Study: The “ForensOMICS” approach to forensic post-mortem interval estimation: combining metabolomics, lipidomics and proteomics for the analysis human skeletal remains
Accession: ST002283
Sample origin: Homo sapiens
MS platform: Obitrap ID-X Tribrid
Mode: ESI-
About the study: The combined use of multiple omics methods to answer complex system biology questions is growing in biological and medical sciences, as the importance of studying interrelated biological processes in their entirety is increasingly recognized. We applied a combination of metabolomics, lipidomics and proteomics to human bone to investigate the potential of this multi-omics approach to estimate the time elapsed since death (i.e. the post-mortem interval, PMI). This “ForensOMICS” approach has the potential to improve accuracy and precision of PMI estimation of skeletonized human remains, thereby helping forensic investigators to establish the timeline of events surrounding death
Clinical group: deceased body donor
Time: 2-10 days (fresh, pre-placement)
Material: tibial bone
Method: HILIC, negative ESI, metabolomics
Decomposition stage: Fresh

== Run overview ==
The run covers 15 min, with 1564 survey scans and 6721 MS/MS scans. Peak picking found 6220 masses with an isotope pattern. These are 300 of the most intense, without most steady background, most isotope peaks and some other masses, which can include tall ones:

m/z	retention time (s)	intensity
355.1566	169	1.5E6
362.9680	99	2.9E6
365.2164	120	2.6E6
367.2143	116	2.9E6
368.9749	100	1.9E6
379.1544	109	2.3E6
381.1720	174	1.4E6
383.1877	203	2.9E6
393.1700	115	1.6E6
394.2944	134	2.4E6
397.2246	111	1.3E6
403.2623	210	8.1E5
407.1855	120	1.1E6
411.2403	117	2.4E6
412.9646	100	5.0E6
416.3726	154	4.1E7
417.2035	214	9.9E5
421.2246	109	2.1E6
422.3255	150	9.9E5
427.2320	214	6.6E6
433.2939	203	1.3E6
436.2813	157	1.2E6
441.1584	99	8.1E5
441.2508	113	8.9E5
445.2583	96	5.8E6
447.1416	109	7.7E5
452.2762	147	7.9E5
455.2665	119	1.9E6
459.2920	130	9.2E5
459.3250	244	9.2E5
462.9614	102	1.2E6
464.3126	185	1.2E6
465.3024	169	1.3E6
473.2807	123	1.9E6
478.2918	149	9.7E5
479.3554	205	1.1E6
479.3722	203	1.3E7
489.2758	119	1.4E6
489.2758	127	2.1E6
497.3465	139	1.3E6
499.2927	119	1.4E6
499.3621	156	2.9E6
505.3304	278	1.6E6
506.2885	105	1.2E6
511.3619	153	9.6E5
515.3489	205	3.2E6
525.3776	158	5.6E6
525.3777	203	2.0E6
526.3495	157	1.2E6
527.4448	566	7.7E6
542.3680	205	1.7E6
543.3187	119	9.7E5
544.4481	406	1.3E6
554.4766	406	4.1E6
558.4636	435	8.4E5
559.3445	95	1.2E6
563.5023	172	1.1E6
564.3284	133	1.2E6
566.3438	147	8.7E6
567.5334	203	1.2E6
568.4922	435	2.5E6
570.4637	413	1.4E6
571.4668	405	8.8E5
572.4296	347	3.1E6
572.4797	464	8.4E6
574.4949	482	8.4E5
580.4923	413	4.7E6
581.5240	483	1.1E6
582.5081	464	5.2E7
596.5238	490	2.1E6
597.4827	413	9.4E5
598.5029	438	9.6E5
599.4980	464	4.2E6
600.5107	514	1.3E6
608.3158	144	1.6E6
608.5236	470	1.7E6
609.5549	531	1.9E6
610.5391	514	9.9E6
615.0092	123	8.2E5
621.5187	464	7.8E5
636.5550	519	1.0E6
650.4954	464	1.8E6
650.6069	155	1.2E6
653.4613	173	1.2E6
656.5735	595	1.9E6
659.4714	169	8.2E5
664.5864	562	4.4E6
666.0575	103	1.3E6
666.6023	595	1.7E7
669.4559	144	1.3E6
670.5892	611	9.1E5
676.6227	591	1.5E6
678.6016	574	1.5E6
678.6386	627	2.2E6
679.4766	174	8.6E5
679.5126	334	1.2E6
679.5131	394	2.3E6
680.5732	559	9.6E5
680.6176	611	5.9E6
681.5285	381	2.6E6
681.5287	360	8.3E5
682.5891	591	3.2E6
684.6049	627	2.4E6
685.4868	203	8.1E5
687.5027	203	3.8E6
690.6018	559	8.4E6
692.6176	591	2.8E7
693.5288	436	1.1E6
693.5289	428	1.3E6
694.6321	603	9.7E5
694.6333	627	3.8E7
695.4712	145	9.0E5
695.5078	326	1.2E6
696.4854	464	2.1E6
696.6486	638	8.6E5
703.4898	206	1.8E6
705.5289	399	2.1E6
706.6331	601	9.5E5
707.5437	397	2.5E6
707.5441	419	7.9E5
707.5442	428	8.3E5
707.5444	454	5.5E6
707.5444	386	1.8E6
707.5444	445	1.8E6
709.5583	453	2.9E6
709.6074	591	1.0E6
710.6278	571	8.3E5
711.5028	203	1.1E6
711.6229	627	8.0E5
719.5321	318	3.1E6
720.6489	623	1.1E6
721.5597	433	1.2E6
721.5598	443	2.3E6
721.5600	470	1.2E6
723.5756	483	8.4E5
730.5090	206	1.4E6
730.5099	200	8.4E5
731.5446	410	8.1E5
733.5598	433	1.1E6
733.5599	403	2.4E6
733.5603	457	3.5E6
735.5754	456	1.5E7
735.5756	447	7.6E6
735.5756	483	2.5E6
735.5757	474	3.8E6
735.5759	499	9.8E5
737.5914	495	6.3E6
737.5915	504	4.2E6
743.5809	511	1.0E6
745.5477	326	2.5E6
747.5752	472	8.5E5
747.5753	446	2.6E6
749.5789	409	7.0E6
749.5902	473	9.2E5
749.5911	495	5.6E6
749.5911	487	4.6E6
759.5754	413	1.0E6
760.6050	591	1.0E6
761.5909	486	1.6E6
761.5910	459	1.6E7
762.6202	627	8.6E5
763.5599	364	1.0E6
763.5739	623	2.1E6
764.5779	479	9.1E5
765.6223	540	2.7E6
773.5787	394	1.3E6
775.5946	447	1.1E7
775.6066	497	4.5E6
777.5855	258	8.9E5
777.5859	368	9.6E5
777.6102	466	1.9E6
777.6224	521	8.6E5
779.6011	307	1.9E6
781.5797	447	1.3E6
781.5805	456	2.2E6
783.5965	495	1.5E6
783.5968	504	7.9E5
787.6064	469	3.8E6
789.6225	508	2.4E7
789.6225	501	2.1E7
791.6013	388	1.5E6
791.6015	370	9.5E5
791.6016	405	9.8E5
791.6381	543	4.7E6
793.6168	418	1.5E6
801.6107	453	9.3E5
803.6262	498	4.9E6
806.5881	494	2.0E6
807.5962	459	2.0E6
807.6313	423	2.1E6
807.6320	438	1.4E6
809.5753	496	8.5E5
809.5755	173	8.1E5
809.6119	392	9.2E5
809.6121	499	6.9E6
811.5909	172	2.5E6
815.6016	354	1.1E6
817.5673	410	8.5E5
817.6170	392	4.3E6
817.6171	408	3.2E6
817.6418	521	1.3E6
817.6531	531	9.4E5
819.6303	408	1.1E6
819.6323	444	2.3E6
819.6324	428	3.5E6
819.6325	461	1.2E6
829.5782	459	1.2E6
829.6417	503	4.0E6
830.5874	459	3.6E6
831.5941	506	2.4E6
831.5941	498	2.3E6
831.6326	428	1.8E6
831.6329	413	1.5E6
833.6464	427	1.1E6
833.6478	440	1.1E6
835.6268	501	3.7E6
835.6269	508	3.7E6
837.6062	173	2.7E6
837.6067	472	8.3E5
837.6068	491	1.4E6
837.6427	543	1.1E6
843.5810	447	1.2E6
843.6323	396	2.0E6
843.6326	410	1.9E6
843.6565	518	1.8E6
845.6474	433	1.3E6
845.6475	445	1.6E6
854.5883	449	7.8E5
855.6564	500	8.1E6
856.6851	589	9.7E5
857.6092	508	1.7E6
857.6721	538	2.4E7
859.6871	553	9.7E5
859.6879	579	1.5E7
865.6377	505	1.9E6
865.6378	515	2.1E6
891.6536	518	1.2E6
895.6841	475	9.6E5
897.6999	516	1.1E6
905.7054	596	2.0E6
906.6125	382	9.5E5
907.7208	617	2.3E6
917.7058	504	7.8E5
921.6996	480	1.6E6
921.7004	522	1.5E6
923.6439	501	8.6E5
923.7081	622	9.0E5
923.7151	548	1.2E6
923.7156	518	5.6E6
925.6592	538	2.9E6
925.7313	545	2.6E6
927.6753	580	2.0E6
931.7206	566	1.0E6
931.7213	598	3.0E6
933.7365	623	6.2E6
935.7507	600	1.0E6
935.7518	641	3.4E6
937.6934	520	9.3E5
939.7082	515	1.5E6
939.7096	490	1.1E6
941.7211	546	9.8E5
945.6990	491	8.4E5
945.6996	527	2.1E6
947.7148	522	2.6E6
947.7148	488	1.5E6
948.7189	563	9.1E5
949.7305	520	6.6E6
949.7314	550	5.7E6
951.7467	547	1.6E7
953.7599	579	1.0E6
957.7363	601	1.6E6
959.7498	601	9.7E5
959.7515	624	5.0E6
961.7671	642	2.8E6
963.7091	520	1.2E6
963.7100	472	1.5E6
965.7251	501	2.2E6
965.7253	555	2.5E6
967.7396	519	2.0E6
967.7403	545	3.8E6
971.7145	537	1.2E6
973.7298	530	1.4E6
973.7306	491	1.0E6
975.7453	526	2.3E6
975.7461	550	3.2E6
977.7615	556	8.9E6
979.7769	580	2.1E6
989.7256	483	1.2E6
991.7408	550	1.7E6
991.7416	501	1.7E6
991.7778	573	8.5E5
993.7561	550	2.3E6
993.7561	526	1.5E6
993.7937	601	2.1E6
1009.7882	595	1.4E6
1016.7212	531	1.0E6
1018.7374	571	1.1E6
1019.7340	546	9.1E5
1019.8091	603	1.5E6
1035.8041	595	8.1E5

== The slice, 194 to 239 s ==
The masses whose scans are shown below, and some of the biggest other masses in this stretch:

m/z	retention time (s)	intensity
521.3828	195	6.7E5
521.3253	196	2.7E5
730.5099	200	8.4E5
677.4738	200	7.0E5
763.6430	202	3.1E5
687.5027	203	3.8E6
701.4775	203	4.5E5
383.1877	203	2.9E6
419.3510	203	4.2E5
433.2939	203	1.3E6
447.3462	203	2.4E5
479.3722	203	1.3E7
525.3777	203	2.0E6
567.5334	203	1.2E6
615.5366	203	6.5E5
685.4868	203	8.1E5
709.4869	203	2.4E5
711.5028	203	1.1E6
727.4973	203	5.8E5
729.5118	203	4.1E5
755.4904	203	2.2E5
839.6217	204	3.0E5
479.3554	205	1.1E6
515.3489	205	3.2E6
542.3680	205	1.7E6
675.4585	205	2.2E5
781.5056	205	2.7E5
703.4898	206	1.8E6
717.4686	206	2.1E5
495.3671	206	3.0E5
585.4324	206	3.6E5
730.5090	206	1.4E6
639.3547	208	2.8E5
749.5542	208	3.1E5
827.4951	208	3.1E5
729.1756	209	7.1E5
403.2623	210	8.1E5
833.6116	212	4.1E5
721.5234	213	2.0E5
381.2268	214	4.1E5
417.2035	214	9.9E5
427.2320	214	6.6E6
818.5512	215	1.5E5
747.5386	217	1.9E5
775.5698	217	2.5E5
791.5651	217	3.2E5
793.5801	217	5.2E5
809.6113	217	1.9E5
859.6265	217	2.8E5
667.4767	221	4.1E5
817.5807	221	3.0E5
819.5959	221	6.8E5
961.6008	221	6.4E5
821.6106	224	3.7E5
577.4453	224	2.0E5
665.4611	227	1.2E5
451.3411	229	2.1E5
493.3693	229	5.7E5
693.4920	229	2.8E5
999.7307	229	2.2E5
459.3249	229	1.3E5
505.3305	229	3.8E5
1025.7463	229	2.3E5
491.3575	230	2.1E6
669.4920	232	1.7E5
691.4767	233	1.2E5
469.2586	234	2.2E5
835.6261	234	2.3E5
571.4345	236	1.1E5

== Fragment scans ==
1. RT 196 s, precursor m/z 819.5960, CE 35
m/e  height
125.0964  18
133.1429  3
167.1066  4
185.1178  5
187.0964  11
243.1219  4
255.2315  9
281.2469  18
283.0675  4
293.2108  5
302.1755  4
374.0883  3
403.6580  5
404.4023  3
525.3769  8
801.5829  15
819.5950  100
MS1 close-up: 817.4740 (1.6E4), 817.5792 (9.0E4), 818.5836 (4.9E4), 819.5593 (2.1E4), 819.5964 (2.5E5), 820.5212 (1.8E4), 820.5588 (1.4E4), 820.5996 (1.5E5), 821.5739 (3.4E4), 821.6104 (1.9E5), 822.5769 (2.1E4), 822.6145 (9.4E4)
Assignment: Ion formula C48H83O10-; adduct and structure open.
Fragment ions:
  m/z 125.0964 C8H13O-
  m/z 167.1066 C10H15O2-
  m/z 185.1178 C10H17O3-
  m/z 187.0964 C9H15O4-
  m/z 243.1219 C12H19O5-
  m/z 255.2315 C16H31O2-
  m/z 281.2469 C18H33O2-
  m/z 283.0675 C9H15O10-
  m/z 293.2108 C18H29O3-
  m/z 525.3769 C30H53O7-
  m/z 801.5829 C48H81O9- (H2O lost)
  m/z 819.5950 precursor

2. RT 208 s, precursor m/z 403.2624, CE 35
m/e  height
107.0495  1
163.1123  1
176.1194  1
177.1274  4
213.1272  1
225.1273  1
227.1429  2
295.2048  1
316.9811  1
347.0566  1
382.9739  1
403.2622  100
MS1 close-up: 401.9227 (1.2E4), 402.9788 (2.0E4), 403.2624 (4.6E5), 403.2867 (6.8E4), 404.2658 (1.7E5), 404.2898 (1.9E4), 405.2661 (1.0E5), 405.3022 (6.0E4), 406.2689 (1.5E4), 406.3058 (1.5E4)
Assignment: Likely formula C28H36O2 ([M-H]-, ion C28H35O2-). Class: Benzene and substituted derivatives.
Fragment ions:
  m/z 107.0495 C7H7O-
  m/z 163.1123 C11H15O-
  m/z 177.1274 C12H17O-
  m/z 213.1272 C15H17O-
  m/z 225.1273 C16H17O-
  m/z 227.1429 C16H19O-
  m/z 295.2048 C21H27O-
  m/z 403.2622 precursor

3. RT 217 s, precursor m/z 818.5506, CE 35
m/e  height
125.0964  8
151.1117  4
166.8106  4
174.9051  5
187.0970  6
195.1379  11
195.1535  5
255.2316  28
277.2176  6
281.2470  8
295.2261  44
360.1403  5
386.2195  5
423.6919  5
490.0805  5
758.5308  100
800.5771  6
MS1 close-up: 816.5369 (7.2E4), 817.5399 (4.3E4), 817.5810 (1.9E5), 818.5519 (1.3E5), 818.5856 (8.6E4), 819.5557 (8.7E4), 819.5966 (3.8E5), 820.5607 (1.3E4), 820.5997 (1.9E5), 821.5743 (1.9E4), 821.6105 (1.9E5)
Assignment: A weak lead: PC 34:2;O, C42H80NO9P, [M+HCOO]-.
Fragment ions:
  m/z 125.0964 C8H13O-
  m/z 151.1117 C10H15O-
  m/z 187.0970 C9H15O4-
  m/z 195.1379 C12H19O2-
  m/z 255.2316 C16H31O2-
  m/z 277.2176 C18H29O2-
  m/z 281.2470 C18H33O2-
  m/z 295.2261 C18H31O3-
  m/z 758.5308 C41H77NO9P- (C2H4O2 lost)

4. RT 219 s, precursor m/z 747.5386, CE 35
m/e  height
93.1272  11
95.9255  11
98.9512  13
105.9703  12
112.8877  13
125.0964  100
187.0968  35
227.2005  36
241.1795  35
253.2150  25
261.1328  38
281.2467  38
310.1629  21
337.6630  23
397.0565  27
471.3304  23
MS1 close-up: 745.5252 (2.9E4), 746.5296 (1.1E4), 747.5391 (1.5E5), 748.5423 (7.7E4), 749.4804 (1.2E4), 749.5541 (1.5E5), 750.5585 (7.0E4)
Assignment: Formula candidates: C44H75O9-, score 0.29.

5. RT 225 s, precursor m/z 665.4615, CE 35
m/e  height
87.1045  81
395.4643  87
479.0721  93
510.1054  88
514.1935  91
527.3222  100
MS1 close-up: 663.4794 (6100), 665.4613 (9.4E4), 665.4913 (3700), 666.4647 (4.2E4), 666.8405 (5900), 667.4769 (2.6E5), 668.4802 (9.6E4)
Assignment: Ion formula probably C36H64F3O7-. Another ion of the same compound would help confirm this. Some main peaks are unassigned, so the spectrum may be mixed.

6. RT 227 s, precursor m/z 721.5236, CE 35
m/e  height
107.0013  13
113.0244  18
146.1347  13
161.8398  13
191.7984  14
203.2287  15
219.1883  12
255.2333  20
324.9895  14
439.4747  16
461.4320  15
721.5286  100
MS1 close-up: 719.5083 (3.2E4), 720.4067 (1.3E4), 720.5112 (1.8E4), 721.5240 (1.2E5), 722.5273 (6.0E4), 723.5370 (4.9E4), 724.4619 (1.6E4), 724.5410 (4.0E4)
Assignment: Ion formula probably C42H73O9-. This scan alone may not settle the call.

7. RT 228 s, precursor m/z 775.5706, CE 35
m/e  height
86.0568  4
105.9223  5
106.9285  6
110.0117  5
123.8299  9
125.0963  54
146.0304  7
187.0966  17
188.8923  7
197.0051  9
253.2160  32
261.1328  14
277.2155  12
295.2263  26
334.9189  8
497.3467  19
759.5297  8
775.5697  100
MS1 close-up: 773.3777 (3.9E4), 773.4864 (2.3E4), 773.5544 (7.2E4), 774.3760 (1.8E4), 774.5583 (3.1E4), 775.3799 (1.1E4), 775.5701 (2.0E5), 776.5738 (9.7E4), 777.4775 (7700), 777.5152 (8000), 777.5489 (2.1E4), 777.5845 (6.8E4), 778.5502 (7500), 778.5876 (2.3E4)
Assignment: Ion formula probably C46H79O9-.
Fragment ions:
  m/z 125.0963 C8H13O-
  m/z 187.0966 C9H15O4-
  m/z 253.2160 C16H29O2-
  m/z 261.1328 C12H21O6-
  m/z 277.2155 C18H29O2-
  m/z 295.2263 C18H31O3-
  m/z 497.3467 C28H49O7-
  m/z 775.5697 precursor

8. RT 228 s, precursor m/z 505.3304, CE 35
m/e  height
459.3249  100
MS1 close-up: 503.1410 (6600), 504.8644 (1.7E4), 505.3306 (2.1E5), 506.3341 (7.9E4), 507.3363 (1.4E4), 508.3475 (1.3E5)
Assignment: Ion formula probably C33H45O4-. This scan alone may not settle the call.
Fragment ions:
  m/z 459.3249 C32H43O2- (CH2O2 lost)

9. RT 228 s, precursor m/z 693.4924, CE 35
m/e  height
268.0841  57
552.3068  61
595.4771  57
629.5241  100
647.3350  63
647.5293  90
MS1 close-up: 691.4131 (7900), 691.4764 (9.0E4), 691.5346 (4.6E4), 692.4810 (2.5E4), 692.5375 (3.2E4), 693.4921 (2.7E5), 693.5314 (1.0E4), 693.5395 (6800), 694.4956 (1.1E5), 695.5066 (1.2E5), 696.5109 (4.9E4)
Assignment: Ion formula probably C38H68F3O7-. Another ion of the same compound would help confirm this. Some main peaks are unassigned, so the spectrum may be mixed.

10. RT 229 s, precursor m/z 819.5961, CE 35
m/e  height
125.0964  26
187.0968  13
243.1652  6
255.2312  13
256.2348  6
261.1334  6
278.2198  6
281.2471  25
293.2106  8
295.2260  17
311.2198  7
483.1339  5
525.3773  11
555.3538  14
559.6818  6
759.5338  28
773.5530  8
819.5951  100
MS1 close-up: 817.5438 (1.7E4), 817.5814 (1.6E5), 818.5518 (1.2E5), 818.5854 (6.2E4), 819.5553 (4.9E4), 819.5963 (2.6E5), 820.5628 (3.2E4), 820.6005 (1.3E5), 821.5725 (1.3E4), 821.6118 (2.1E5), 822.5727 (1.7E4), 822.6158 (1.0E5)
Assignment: Ion formula probably C48H83O10-.
Fragment ions:
  m/z 125.0964 C8H13O-
  m/z 187.0968 C9H15O4-
  m/z 255.2312 C16H31O2-
  m/z 261.1334 C12H21O6-
  m/z 281.2471 C18H33O2-
  m/z 293.2106 C18H29O3-
  m/z 295.2260 C18H31O3-
  m/z 311.2198 C18H31O4-
  m/z 525.3773 C30H53O7-
  m/z 555.3538 C30H51O9-
  m/z 759.5338 C45H75O9- (C3H8O lost)
  m/z 773.5530 C46H77O9- (C2H6O lost)
  m/z 819.5951 precursor

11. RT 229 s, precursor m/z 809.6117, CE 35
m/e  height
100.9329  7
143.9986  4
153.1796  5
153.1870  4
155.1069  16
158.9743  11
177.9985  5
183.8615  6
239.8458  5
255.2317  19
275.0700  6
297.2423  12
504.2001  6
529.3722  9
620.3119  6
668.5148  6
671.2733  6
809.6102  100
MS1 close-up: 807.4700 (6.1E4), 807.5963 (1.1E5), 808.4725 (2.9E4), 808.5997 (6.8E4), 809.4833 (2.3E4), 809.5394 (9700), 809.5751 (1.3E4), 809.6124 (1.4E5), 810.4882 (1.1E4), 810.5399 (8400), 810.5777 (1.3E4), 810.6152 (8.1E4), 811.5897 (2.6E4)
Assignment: Ion formula probably C47H85O10-. This scan alone may not settle the call.
Fragment ions:
  m/z 155.1069 C9H15O2-
  m/z 255.2317 C16H31O2-
  m/z 275.0700 C18H11O3-
  m/z 297.2423 C18H33O3-
  m/z 529.3722 C29H53O8-
  m/z 809.6102 precursor

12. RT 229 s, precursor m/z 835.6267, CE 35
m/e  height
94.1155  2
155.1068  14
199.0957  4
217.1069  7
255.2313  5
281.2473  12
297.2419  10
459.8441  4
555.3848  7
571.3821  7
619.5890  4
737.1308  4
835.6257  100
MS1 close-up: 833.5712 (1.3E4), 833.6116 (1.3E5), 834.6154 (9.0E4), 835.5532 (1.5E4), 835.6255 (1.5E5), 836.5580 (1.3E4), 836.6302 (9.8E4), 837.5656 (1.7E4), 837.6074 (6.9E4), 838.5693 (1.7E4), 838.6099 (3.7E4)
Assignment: Ion formula C49H87O10-; adduct and structure open.
Fragment ions:
  m/z 155.1068 C9H15O2-
  m/z 199.0957 C10H15O4-
  m/z 217.1069 C10H17O5-
  m/z 255.2313 C16H31O2-
  m/z 281.2473 C18H33O2-
  m/z 297.2419 C18H33O3-
  m/z 555.3848 C31H55O8-
  m/z 571.3821 C31H55O9-
  m/z 835.6257 precursor

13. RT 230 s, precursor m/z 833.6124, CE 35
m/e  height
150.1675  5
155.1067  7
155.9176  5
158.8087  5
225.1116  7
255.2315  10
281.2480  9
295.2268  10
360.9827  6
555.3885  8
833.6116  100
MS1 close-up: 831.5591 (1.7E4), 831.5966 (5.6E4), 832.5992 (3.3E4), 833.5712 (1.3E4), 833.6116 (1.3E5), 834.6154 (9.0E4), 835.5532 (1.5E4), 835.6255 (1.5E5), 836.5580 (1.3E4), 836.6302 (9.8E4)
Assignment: Ion formula probably C49H85O10-.
Fragment ions:
  m/z 155.1067 C9H15O2-
  m/z 225.1116 C12H17O4-
  m/z 255.2315 C16H31O2-
  m/z 281.2480 C18H33O2-
  m/z 295.2268 C18H31O3-
  m/z 555.3885 C31H55O8-
  m/z 833.6116 precursor

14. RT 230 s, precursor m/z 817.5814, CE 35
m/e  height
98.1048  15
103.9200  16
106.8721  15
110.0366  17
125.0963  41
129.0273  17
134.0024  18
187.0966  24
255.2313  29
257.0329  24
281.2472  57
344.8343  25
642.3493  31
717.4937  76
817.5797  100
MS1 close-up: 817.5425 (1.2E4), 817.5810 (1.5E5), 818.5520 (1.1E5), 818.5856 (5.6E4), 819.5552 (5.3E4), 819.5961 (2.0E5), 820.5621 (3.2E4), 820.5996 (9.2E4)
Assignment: Ion formula probably C48H81O10-.
Fragment ions:
  m/z 125.0963 C8H13O-
  m/z 187.0966 C9H15O4-
  m/z 255.2313 C16H31O2-
  m/z 281.2472 C18H33O2-
  m/z 717.4937 C42H69O9-
  m/z 817.5797 precursor

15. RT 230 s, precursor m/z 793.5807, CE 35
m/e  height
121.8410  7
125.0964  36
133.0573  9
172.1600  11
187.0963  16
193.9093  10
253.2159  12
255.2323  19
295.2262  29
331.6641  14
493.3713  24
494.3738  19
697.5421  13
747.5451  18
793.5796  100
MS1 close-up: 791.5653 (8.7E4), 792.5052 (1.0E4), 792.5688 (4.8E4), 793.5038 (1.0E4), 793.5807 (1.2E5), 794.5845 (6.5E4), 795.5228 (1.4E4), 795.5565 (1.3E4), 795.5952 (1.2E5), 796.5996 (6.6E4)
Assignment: Ion formula probably C46H81O10-.
Fragment ions:
  m/z 125.0964 C8H13O-
  m/z 187.0963 C9H15O4-
  m/z 253.2159 C16H29O2-
  m/z 255.2323 C16H31O2-
  m/z 295.2262 C18H31O3-
  m/z 493.3713 C26H53O8-
  m/z 697.5421 C44H73O6-
  m/z 793.5796 precursor

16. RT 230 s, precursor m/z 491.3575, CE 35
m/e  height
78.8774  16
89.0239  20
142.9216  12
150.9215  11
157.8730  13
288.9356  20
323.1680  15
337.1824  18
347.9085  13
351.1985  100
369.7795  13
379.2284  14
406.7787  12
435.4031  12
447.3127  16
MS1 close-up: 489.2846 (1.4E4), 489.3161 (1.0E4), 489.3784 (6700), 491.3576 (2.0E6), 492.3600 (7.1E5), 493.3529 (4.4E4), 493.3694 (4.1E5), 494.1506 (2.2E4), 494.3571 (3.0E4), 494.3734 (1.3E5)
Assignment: Formula candidates: C26H51O8-, score 0.29.

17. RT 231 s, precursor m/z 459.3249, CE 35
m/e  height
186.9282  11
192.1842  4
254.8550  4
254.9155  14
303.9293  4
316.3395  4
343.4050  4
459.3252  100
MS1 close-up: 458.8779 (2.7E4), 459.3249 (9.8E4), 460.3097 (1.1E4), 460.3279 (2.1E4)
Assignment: Ion formula probably C32H43O2-. Another ion of the same compound would help confirm this.

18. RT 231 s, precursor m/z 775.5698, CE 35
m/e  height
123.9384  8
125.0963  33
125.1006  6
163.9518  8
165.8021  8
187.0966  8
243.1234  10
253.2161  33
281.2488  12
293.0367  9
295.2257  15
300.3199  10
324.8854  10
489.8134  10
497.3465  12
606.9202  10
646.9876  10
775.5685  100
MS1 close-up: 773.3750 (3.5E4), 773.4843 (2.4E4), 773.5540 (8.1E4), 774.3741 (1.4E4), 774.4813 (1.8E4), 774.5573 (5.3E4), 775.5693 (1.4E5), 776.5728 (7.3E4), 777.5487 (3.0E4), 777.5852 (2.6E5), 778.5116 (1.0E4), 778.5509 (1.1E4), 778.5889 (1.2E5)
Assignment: Ion formula probably C46H79O9-.
Fragment ions:
  m/z 125.0963 C8H13O-
  m/z 187.0966 C9H15O4-
  m/z 243.1234 C12H19O5-
  m/z 253.2161 C16H29O2-
  m/z 281.2488 C18H33O2-
  m/z 295.2257 C18H31O3-
  m/z 497.3465 C28H49O7-
  m/z 775.5685 precursor

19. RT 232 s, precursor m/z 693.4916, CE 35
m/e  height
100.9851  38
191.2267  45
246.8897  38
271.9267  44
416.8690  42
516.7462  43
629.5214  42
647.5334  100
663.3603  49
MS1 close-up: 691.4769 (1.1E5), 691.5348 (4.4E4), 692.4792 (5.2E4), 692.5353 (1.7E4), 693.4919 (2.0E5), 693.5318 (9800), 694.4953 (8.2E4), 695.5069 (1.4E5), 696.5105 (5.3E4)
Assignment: Ion formula probably C38H68F3O7-. Another ion of the same compound would help confirm this. Some main peaks are unassigned, so the spectrum may be mixed.

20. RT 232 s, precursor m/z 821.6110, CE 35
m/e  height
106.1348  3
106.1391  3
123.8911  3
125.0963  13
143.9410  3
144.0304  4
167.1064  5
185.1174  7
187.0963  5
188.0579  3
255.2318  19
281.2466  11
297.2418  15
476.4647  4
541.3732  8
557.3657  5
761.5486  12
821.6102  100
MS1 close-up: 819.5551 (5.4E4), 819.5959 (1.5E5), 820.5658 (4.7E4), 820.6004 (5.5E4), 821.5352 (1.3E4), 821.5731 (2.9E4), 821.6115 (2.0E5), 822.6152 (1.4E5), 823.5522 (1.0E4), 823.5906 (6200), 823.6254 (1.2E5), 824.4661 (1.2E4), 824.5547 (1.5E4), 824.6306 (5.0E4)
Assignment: Likely formula C48H86O10 ([M-H]-, ion C48H85O10-). This scan alone may not settle the call.
Fragment ions:
  m/z 125.0963 C8H13O-
  m/z 167.1064 C10H15O2-
  m/z 185.1174 C10H17O3-
  m/z 187.0963 C9H15O4-
  m/z 255.2318 C16H31O2-
  m/z 281.2466 C18H33O2-
  m/z 297.2418 C18H33O3-
  m/z 541.3732 C30H53O8-
  m/z 557.3657 C30H53O9-
  m/z 761.5486 C45H77O9- (C3H8O lost)
  m/z 821.6102 precursor

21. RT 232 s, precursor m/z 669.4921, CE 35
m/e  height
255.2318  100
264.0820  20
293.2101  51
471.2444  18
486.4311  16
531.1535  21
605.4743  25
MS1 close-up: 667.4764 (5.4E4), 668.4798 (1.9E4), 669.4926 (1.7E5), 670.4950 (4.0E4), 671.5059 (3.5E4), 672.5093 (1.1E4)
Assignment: Ion formula probably C38H69O9-.
Fragment ions:
  m/z 255.2318 C16H31O2-
  m/z 293.2101 C18H29O3-
  m/z 605.4743 C37H65O6- (CH2O2 + H2O lost)

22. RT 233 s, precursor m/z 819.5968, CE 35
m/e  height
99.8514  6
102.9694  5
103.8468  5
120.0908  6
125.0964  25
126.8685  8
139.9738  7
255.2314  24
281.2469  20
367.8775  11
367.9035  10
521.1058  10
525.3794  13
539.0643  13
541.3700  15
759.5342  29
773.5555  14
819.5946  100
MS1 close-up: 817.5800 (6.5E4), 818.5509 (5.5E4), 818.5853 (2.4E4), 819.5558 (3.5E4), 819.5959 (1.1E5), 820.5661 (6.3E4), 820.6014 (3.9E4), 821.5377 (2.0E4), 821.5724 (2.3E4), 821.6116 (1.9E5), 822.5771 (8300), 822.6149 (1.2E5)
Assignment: Ion formula probably C48H83O10-.
Fragment ions:
  m/z 125.0964 C8H13O-
  m/z 255.2314 C16H31O2-
  m/z 281.2469 C18H33O2-
  m/z 525.3794 C30H53O7-
  m/z 541.3700 C30H53O8-
  m/z 759.5342 C45H75O9- (C3H8O lost)
  m/z 773.5555 C46H77O9- (C2H6O lost)
  m/z 819.5946 precursor

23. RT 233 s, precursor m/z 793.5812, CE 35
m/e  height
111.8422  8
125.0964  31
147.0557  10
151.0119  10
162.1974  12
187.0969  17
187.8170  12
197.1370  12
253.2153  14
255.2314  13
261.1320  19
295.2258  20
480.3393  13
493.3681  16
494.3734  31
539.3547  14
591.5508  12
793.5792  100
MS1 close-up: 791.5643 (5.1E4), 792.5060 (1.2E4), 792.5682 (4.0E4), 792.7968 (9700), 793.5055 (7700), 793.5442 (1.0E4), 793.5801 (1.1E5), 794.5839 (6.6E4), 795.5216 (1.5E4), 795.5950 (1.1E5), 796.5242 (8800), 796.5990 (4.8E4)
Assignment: Ion formula probably C46H81O10-.
Fragment ions:
  m/z 125.0964 C8H13O-
  m/z 187.0969 C9H15O4-
  m/z 253.2153 C16H29O2-
  m/z 255.2314 C16H31O2-
  m/z 261.1320 C12H21O6-
  m/z 295.2258 C18H31O3-
  m/z 493.3681 C26H53O8-
  m/z 539.3547 C30H51O8-
  m/z 591.5508 C42H71O-
  m/z 793.5792 precursor

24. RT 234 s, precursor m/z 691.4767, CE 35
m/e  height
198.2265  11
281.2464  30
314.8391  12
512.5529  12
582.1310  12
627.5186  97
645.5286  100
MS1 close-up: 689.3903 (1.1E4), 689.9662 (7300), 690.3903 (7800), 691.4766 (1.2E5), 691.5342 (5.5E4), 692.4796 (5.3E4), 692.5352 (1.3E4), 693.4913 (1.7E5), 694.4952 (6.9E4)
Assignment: Ion formula probably C38H68NaO9-. Another ion of the same compound would help confirm this. Some main peaks are unassigned, so the spectrum may be mixed.

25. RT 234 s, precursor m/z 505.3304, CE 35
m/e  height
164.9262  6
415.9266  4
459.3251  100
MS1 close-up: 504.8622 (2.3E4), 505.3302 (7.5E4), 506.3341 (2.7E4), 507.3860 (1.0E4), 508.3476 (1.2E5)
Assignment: Ion formula probably C33H45O4-. This scan alone may not settle the call.
Fragment ions:
  m/z 459.3251 C32H43O2- (CH2O2 lost)

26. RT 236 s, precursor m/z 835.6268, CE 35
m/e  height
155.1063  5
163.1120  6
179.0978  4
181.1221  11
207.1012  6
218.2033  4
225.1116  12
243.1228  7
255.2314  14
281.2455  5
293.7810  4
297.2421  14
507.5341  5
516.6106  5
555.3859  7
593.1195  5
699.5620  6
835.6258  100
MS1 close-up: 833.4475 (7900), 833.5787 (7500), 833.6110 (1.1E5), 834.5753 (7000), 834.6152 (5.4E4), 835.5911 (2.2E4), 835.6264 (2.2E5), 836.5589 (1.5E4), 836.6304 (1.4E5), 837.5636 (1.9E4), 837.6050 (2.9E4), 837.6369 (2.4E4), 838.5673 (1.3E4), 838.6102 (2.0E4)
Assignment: Ion formula C49H87O10-; adduct and structure open.
Fragment ions:
  m/z 155.1063 C9H15O2-
  m/z 163.1120 C11H15O-
  m/z 181.1221 C11H17O2-
  m/z 207.1012 C12H15O3-
  m/z 225.1116 C12H17O4-
  m/z 243.1228 C12H19O5-
  m/z 255.2314 C16H31O2-
  m/z 281.2455 C18H33O2-
  m/z 297.2421 C18H33O3-
  m/z 555.3859 C31H55O8-
  m/z 699.5620 C48H75O3-
  m/z 835.6258 precursor

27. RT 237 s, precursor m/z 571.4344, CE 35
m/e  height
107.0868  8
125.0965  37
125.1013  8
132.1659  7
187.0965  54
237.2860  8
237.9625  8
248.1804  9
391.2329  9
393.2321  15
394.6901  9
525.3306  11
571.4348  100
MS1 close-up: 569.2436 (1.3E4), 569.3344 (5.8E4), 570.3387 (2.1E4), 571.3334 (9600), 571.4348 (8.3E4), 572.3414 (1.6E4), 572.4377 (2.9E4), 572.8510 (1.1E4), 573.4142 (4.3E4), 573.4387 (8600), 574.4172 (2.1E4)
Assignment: Likely formula C36H60O5 ([M-H]-, ion C36H59O5-). This scan alone may not settle the call.
Fragment ions:
  m/z 107.0868 C8H11-
  m/z 125.0965 C8H13O-
  m/z 187.0965 C9H15O4-
  m/z 571.4348 precursor

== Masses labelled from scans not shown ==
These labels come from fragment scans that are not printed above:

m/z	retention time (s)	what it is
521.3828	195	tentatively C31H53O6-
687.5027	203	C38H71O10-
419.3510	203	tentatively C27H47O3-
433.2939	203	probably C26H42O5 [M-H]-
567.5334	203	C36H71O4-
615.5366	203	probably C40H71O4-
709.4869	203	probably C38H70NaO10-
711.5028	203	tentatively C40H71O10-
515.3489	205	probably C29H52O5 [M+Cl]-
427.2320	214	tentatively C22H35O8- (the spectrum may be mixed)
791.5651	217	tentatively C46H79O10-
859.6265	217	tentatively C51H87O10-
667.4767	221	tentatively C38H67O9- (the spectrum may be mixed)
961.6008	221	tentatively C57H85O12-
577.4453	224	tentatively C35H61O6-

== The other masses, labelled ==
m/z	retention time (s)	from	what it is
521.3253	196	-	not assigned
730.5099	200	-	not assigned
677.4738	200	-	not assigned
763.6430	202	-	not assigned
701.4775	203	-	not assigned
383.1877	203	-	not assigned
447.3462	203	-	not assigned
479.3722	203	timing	probably [M-H]- of the molecule that gives 515.3489 (C29H52O5)
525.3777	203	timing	probably [M+HCOO]- of the molecule that gives 515.3489 (C29H52O5)
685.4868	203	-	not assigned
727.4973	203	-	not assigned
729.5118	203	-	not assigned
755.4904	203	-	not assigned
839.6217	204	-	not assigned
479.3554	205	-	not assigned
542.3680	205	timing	probably [M+NO3]- of the molecule that gives 515.3489 (C29H52O5)
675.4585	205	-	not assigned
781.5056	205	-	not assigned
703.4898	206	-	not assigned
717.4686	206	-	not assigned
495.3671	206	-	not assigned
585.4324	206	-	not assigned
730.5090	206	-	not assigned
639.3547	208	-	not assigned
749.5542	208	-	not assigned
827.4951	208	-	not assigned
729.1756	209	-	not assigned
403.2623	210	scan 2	probably C28H36O2 [M-H]-
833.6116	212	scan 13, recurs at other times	tentatively C49H85O10- (perhaps background, or a peak's tail)
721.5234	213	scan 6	tentatively C42H73O9-
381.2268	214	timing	probably [M-H]- of the molecule that gives 427.2320 (tentatively C21H34O6)
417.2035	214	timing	probably [M+Cl]- of the molecule that gives 427.2320 (tentatively C21H34O6)
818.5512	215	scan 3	tentatively PC 34:2;O, C42H80NO9P [M+HCOO]-
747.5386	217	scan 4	not assigned
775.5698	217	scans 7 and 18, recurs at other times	tentatively C46H79O9- (perhaps background, or a peak's tail)
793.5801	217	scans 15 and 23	tentatively C46H81O10-
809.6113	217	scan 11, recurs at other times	tentatively C47H85O10- (perhaps background, or a peak's tail)
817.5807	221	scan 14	tentatively C48H81O10-
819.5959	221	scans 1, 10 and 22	C48H83O10-
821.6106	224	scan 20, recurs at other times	probably C48H86O10 [M-H]- (perhaps background, or a peak's tail)
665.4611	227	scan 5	tentatively C36H64F3O7- (the spectrum may be mixed)
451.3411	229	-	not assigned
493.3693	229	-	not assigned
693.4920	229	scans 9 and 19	tentatively C38H68F3O7- (the spectrum may be mixed)
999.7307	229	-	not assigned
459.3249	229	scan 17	tentatively C32H43O2-
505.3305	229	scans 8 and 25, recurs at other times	tentatively C33H45O4- (perhaps background, or a peak's tail)
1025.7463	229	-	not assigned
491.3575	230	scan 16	not assigned
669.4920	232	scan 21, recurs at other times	tentatively C38H69O9- (perhaps background, or a peak's tail)
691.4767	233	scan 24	tentatively C38H68NaO9- (the spectrum may be mixed)
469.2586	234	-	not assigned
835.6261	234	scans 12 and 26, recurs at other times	C49H87O10- (perhaps background, or a peak's tail)
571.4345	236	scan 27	probably C36H60O5 [M-H]-

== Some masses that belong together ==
- At 205 s, 4 masses probably come from one molecule, C29H52O5: 515.3489 [M+Cl]-, 479.3722 [M-H]-, 525.3777 [M+HCOO]- and 542.3680 [M+NO3]-.
- At 214 s, 3 masses probably come from one molecule, C21H34O6: 427.2320 [M+HCOO]-, 381.2268 [M-H]- and 417.2035 [M+Cl]-.